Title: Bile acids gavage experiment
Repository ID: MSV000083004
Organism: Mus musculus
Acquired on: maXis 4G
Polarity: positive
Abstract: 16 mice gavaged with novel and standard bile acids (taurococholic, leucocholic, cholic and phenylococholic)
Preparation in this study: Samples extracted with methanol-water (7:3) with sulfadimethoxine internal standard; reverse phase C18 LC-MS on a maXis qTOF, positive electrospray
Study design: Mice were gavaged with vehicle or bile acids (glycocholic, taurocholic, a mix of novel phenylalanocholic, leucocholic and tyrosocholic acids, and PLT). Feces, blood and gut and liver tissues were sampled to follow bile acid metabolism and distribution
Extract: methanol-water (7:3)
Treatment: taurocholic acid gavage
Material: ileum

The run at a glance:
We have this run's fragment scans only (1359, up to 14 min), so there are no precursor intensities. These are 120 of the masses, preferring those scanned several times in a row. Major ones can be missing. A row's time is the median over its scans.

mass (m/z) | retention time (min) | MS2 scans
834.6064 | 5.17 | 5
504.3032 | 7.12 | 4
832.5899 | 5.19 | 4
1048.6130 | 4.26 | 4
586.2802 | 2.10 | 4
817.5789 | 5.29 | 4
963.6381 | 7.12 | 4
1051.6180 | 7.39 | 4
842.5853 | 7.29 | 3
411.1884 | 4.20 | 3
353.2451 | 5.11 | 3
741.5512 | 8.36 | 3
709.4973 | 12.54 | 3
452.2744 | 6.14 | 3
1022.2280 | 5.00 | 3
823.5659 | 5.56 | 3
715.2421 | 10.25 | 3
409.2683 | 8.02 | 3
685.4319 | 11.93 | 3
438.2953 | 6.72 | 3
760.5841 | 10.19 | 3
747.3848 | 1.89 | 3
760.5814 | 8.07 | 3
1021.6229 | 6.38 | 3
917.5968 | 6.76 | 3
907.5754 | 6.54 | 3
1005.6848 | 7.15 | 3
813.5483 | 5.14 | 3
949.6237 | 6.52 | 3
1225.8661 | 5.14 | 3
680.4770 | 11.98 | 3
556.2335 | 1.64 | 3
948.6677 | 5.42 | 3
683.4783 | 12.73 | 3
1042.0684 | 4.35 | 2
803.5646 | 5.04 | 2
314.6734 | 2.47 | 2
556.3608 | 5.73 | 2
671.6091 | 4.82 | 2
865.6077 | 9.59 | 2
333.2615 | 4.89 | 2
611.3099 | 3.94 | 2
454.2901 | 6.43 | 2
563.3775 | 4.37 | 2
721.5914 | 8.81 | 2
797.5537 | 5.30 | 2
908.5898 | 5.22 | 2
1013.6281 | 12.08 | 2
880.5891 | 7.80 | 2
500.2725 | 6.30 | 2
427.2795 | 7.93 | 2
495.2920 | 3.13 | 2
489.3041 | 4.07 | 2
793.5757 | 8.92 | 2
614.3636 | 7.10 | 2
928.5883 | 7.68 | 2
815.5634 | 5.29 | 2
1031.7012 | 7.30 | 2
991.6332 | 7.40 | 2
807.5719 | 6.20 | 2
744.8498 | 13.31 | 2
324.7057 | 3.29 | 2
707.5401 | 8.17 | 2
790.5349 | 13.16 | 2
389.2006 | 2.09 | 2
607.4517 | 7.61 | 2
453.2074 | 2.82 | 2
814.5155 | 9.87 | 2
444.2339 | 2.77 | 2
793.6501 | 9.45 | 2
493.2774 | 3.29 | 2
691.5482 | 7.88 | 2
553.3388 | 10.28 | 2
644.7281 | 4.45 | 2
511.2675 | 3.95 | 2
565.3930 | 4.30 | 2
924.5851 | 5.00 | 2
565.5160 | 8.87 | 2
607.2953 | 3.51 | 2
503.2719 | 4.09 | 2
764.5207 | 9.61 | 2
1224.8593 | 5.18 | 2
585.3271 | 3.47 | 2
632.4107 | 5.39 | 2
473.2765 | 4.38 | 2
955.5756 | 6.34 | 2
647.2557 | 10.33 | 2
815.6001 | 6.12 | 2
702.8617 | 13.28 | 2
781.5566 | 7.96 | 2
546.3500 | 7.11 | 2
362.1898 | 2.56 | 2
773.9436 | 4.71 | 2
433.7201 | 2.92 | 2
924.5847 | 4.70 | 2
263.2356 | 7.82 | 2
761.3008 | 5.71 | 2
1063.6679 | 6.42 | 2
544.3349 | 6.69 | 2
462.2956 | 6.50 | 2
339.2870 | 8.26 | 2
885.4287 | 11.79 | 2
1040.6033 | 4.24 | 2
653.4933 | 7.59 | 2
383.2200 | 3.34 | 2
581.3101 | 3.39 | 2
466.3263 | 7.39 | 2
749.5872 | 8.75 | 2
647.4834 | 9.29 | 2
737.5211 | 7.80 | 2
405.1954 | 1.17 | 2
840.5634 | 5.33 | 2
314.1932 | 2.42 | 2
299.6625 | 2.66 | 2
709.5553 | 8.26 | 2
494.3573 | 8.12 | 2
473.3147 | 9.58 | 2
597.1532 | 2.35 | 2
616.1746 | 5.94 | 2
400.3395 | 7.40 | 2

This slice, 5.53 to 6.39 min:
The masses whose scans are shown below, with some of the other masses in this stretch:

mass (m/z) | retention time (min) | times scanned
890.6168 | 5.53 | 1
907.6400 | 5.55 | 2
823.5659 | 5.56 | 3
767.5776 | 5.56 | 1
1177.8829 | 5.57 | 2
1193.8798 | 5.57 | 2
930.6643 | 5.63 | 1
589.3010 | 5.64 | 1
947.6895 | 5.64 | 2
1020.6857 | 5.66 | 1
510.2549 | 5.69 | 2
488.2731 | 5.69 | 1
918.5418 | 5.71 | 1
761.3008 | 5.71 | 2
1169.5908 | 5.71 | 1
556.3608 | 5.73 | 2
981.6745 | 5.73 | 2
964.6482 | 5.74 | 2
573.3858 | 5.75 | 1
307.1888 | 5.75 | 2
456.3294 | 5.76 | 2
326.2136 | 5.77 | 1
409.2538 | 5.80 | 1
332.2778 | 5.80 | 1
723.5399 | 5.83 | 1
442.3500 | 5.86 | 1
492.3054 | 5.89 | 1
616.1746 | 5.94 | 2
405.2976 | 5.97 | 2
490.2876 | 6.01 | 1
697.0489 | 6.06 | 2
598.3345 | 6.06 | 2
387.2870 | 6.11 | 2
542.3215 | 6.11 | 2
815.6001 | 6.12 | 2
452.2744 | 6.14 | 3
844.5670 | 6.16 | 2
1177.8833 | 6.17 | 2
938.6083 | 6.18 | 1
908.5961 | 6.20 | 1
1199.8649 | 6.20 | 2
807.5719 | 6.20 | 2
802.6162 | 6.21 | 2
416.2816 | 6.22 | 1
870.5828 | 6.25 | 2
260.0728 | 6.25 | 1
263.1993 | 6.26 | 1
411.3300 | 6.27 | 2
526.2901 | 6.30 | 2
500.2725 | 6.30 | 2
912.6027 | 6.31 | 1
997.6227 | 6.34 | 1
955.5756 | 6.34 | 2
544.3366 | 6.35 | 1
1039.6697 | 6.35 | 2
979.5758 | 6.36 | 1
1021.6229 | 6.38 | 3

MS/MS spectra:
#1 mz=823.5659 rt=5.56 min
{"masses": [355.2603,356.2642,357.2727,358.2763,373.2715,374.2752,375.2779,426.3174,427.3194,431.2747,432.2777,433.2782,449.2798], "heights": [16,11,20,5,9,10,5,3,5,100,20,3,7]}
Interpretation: Ion formula probably C48H80NaO9+. This ion alone may not settle the call.
Assigned peaks:
m/z 355.2603 C22H36NaO2+
m/z 373.2715 C22H38NaO3+
m/z 431.2747 C33H35+

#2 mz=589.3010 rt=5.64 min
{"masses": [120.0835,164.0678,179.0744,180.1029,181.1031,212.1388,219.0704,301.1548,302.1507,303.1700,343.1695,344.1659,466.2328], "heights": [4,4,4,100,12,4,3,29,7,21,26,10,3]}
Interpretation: C33H41N4O6+; most likely C33H40N4O6 as [M+H]+. No structure assigned. Class: Tetrapyrroles and derivatives.
Assigned peaks:
m/z 180.1029 C10H14NO2+
m/z 301.1548 C17H21N2O3+
m/z 302.1507 C16H20N3O3+
m/z 303.1700 C17H23N2O3+
m/z 343.1695 C24H23O2+
m/z 344.1659 C23H22NO2+
Possible structures for C33H40N4O6 [M+H]+ (probability):
0.40 C=CC1=C(C)C(Cc2[nH]c(Cc3[nH]c(CC4NC(=O)C(C)=C4C=C)c(C)c3CCC(=O)O)c(CCC(=O)O)c2C)NC1=O
0.03 C=CC1=C(C)C(Cc2[nH]c(Cc3[nH]c(CC4NC(=O)C(C=C)=C4C)c(C)c3CCC(=O)O)c(CCC(=O)O)c2C)NC1=O (in silico)
0.57 none of these

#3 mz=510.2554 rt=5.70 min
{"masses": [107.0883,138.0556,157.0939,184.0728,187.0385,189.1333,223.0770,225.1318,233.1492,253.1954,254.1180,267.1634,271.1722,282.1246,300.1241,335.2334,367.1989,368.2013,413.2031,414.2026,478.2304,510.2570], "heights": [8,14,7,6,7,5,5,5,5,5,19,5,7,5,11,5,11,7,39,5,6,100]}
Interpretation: Ion formula probably C26H37N3NaO6+. This ion alone may not settle the call.
Assigned peaks:
m/z 138.0556 C7H8NO2+
m/z 187.0385 C11H7O3+
m/z 233.1492 C10H21N2O4+
m/z 253.1954 C19H25+
m/z 254.1180 C16H16NO2+
m/z 267.1634 C18H21NO+•
m/z 282.1246 C16H16N3O2+
m/z 300.1241 C17H18NO4+
m/z 367.1989 C20H28N2NaO3+ (loss of C6H9NO3)
m/z 413.2031 C21H30N2NaO5+ (loss of C5H7NO)
m/z 478.2304 C25H33N3NaO5+ (loss of CH4O)
m/z 510.2570 precursor

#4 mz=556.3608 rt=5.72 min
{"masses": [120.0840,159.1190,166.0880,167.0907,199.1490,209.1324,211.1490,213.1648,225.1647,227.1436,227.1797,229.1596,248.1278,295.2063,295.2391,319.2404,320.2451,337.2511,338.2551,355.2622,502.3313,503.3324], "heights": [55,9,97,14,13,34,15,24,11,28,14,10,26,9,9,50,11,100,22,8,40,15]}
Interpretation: Ion formula C33H50NO6+; adduct and structure open.

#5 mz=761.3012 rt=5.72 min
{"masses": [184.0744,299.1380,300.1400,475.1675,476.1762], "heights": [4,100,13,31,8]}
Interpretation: Tentatively Bilirubin glucuronide, C=CC1=C(C)C(=Cc2[nH]c(Cc3[nH]c(C=C4NC(=O)C(C)=C4C=C)c(C)c3CCC(=O)O)c(CCC(=O)OC3OC(C(=O)O)C(O)C(O)C3O)c2C)NC1=O or a related isomer (C39H44N4O12, [M+H]+). Class: Tetrapyrroles and derivatives.
Assigned peaks:
m/z 299.1380 C17H19N2O3+
m/z 476.1762 C20H30NO12+
Possible structures for C39H44N4O12 [M+H]+ (probability):
0.23 Bilirubin glucuronide, C=CC1=C(C)C(=Cc2[nH]c(Cc3[nH]c(C=C4NC(=O)C(C)=C4C=C)c(C)c3CCC(=O)O)c(CCC(=O)OC3OC(C(=O)O)C(O)C(O)C3O)c2C)NC1=O
0.21 mono(glucosyluronic acid)bilirubin, C=CC1=C(C)C(=Cc2[nH]c(Cc3[nH]c(C=C4NC(=O)C(C)=C4C=C)c(C)c3CCC(=O)OC3OC(C(=O)O)C(O)C(O)C3O)c(CCC(=O)O)c2C)NC1=O
0.03 C=CC1=C(C)C(=Cc2[nH]c(Cc3[nH]c(C=C4NC(=O)C(C)=C4C=C)c(C)c3CCC(=O)O)c(CCC(=O)OC3C(O)C(O)OC(C(=O)O)C3O)c2C)NC1=O
0.03 C=CC1=C(C)C(=Cc2[nH]c(Cc3[nH]c(C=C4NC(=O)C(C)=C4C=C)c(C)c3CCC(=O)O)c(CCC(=O)OC3C(O)OC(C(=O)O)C(O)C3O)c2C)NC1=O
0.50 none of these

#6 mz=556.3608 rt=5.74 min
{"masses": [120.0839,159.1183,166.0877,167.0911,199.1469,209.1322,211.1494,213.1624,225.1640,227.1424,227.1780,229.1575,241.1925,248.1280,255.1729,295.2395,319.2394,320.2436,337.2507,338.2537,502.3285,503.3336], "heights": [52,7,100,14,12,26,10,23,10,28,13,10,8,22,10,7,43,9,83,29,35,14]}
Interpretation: Ion formula probably C33H50NO6+. This ion alone may not settle the call.

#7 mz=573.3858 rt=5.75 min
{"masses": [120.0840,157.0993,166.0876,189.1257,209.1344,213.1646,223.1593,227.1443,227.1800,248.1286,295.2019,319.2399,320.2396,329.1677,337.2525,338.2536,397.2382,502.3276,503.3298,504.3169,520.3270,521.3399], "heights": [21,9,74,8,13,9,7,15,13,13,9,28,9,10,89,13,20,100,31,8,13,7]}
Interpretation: [M+NH4]+ of C33H49NO6; best candidate, uncertain: Phe-CA, CC(CCC(=O)NC(Cc1ccccc1)C(=O)O)C1CCC2C3C(O)CC4CC(O)CCC4(C)C3CC(O)C12C. Class: Steroids and steroid derivatives.
Assigned peaks:
m/z 213.1646 C16H21+
m/z 227.1443 C16H19O+
m/z 227.1800 C17H23+
m/z 248.1286 C14H18NO3+
m/z 295.2019 C16H27N2O3+
m/z 319.2399 C19H31N2O2+
m/z 337.2525 C24H33O+
m/z 397.2382 C25H33O4+ (loss of C8H20N2O2)
m/z 502.3276 C30H46O6+•
m/z 521.3399 C32H45N2O4+
Possible structures for C33H49NO6 [M+NH4]+ (probability):
0.54 Phe-CA, CC(CCC(=O)NC(Cc1ccccc1)C(=O)O)C1CCC2C3C(O)CC4CC(O)CCC4(C)C3CC(O)C12C
0.46 none of these

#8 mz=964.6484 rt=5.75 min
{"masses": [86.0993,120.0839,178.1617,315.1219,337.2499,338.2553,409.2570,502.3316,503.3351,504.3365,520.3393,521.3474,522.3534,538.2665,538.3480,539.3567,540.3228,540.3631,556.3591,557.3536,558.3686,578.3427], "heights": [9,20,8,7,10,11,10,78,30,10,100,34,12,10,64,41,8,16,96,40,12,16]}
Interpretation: No annotation.

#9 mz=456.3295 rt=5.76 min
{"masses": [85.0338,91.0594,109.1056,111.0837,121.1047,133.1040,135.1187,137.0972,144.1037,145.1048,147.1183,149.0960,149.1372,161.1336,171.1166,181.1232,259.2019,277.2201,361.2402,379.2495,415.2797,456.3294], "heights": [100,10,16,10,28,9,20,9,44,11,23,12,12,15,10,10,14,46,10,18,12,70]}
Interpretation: By mass alone: 171.1166 C13H15+.

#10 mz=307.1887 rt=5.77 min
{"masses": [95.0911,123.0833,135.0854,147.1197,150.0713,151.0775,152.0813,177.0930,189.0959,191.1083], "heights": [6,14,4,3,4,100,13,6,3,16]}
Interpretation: Ion formula C18H27O4+; adduct and structure open. This scan alone may not settle the call. Much of the strong signal is not assigned to this ion.

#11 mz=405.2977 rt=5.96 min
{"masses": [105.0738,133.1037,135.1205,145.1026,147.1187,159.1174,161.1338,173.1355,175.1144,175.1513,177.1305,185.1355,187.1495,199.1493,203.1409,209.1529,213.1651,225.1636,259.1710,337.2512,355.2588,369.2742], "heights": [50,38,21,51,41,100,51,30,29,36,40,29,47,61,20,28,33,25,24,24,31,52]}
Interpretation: Ion formula C25H41O4+; adduct and structure open. Much of the strong signal is not assigned to this ion.

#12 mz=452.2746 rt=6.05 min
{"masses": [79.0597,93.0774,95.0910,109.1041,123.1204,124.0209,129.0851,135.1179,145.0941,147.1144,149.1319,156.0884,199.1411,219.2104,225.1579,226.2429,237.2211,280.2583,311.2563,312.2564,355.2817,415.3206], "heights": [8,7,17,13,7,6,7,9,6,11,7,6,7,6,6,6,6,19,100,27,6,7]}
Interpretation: Lipid: LPE 16:1 (C21H42NO7P, [M+H]+). The chain is known only by its carbons and double bonds.
Assigned peaks:
m/z 135.1179 C10H15+
m/z 149.1319 C11H17+
m/z 219.2104 C16H27+
m/z 237.2211 C16H29O+

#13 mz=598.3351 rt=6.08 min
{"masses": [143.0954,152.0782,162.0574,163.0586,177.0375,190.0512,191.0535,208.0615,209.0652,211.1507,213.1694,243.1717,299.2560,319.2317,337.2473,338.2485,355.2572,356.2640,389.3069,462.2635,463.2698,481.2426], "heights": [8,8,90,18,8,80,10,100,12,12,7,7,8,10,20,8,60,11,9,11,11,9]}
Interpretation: No annotation.

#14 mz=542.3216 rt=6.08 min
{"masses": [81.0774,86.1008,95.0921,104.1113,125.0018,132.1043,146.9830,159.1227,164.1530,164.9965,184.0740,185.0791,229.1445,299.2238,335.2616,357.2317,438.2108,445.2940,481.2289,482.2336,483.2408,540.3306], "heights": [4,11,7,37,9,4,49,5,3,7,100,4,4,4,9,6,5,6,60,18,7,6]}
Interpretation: A weak lead: LPC 20:5, C28H48NO7P, [M+H]+.

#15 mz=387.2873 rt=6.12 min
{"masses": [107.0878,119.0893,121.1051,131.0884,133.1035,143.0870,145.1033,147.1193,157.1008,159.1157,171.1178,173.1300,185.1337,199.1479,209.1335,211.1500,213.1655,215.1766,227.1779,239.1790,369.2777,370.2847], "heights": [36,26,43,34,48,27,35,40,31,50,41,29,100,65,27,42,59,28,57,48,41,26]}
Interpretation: Ion formula C25H39O3+; adduct and structure open. This scan alone may not settle the call.

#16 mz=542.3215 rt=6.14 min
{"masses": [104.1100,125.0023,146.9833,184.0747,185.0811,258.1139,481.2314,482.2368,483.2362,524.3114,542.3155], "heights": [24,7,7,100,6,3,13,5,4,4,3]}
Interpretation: Ion formula C28H49NO7P+; adduct and structure open. This scan alone may not settle the call.

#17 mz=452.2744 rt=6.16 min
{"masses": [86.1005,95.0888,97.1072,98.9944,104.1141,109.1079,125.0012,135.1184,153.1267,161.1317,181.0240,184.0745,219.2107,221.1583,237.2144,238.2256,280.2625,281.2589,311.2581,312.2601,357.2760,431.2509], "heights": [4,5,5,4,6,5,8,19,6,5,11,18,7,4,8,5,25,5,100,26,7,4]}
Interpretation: Ion formula C21H43NO7P+; adduct and structure open. Class: Glycerophospholipids.
Assigned peaks:
m/z 153.1267 C10H17O+
m/z 161.1317 C12H17+
m/z 184.0745 C5H15NO4P+
m/z 219.2107 C16H27+
m/z 280.2625 C18H34NO+ (loss of C3H9O6P)
m/z 311.2581 C19H35O3+ (loss of C2H8NO4P)

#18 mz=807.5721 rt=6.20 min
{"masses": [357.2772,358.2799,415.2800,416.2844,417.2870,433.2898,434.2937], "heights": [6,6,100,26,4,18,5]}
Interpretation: Ion formula C48H80NaO8+; adduct and structure open. This scan alone may not settle the call.

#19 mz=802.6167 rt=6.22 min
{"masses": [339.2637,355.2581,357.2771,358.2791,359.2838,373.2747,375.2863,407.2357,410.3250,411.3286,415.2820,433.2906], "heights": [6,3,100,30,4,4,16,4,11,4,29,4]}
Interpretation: Ion formula probably C48H84NO8+. This ion alone may not settle the call.

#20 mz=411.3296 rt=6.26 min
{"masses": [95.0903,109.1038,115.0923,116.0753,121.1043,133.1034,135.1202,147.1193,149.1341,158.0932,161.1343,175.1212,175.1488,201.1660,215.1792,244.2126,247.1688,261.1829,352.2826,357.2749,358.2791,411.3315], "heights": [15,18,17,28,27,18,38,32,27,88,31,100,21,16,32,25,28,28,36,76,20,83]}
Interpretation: C22H43N4O3+; most likely C22H42N4O3 as [M+H]+. No structure assigned.

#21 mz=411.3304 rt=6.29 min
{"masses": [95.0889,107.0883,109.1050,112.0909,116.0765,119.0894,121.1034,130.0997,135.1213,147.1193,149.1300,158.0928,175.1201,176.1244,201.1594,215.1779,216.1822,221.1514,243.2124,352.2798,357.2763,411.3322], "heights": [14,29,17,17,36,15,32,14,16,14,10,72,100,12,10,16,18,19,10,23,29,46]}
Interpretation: A weak lead: FA 16:1 amide of arginine, C22H42N4O3, [M+H]+.

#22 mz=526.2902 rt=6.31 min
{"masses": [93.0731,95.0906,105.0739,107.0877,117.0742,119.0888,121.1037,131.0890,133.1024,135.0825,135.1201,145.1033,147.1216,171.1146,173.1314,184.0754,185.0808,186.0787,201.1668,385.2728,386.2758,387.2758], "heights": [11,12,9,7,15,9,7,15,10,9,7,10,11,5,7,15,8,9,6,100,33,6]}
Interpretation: Ion formula C27H45NO7P+; adduct and structure open. This scan alone may not settle the call.

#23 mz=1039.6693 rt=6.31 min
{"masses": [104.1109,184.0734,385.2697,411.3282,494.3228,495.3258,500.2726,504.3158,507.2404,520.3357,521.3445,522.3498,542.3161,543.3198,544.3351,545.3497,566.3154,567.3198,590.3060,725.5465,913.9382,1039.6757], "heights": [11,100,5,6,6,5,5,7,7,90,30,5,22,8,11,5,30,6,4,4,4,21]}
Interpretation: Ion formula probably C52H101N2O14P2+. This scan alone may not settle the call. Much of the strong signal is not assigned to this ion.

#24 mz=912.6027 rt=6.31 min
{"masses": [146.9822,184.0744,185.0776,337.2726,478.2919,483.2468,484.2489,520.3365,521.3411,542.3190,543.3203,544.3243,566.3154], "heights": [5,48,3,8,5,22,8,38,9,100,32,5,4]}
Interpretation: Ion formula probably C44H93NNaO12P2+. This ion alone may not settle the call.

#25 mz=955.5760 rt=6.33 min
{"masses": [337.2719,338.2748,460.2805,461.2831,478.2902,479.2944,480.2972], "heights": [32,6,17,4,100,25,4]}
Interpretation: Ion formula probably C46H89N2O14P2+. Class: Glycerophospholipids.

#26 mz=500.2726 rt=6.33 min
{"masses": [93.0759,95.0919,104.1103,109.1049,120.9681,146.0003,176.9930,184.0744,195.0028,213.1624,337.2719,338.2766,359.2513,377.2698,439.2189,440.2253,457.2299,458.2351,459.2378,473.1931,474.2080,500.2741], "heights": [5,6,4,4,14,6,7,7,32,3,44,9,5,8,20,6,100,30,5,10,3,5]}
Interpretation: Ion formula C23H44NNaO7P+; adduct and structure open.

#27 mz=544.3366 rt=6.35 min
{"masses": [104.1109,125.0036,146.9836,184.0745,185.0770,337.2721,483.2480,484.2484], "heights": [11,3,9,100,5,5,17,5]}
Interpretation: Probably LPC 20:4, C28H50NO7P, as [M+H]+.
Assigned peaks:
m/z 146.9836 C4H4O4P+
m/z 184.0745 C5H15NO4P+

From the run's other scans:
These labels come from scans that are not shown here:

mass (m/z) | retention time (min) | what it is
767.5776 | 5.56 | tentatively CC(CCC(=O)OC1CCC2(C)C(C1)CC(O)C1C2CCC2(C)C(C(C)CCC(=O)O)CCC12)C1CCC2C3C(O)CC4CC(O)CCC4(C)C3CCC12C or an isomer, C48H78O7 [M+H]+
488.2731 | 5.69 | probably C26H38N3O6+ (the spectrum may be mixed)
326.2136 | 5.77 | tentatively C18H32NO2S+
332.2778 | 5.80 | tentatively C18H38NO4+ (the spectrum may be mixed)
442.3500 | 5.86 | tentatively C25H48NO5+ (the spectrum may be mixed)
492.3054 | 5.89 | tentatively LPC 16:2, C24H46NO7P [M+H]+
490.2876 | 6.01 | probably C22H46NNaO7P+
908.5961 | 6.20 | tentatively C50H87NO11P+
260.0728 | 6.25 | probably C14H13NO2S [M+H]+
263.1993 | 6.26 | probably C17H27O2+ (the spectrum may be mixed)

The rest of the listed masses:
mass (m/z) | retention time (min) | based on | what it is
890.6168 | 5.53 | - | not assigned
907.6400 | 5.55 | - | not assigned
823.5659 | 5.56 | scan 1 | tentatively C48H80NaO9+
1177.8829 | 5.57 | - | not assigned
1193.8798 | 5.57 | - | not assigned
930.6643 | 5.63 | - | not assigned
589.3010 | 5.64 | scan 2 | probably C33H40N4O6 [M+H]+
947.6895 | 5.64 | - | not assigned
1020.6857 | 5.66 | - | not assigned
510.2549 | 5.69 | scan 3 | tentatively C26H37N3NaO6+
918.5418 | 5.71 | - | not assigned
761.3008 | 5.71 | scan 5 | tentatively Bilirubin glucuronide or an isomer, C39H44N4O12 [M+H]+
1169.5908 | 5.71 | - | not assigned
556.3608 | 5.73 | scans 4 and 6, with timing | probably [M+H]+ of the molecule that gives 573.3858 (tentatively Phe-CA)
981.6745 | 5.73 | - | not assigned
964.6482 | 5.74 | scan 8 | not assigned
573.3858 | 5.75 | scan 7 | tentatively Phe-CA, C33H49NO6 [M+NH4]+
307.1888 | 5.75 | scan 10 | probably C18H27O4+ (the spectrum may be mixed)
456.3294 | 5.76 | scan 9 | not assigned
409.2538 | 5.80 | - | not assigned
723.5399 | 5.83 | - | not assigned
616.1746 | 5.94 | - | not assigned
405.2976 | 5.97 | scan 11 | probably C25H41O4+ (the spectrum may be mixed)
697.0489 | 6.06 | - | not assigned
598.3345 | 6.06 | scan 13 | not assigned
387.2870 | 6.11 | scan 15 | probably C25H39O3+
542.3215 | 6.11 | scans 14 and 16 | tentatively LPC 20:5, C28H48NO7P [M+H]+
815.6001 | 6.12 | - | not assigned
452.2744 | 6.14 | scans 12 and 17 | LPE 16:1, C21H42NO7P [M+H]+
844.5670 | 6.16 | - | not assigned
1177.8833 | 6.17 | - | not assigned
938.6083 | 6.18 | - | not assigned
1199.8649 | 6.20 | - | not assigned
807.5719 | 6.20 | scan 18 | probably C48H80NaO8+
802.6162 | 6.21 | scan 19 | tentatively C48H84NO8+
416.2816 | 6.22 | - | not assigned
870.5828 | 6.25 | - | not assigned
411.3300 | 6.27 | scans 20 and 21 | tentatively FA 16:1 amide of arginine, C22H42N4O3 [M+H]+
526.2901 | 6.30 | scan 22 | probably C27H45NO7P+
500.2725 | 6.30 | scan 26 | probably C23H44NNaO7P+
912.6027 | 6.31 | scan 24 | tentatively C44H93NNaO12P2+
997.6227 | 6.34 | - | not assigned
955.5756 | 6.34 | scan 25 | tentatively C46H89N2O14P2+
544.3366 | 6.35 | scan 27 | likely LPC 20:4, C28H50NO7P [M+H]+
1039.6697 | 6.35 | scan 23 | tentatively C52H101N2O14P2+ (the spectrum may be mixed)
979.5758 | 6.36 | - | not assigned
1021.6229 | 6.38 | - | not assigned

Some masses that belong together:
- At 5.75 min, 2 masses probably come from one molecule, tentatively Phe-CA (C33H49NO6): 573.3858 [M+NH4]+ and 556.3608 [M+H]+.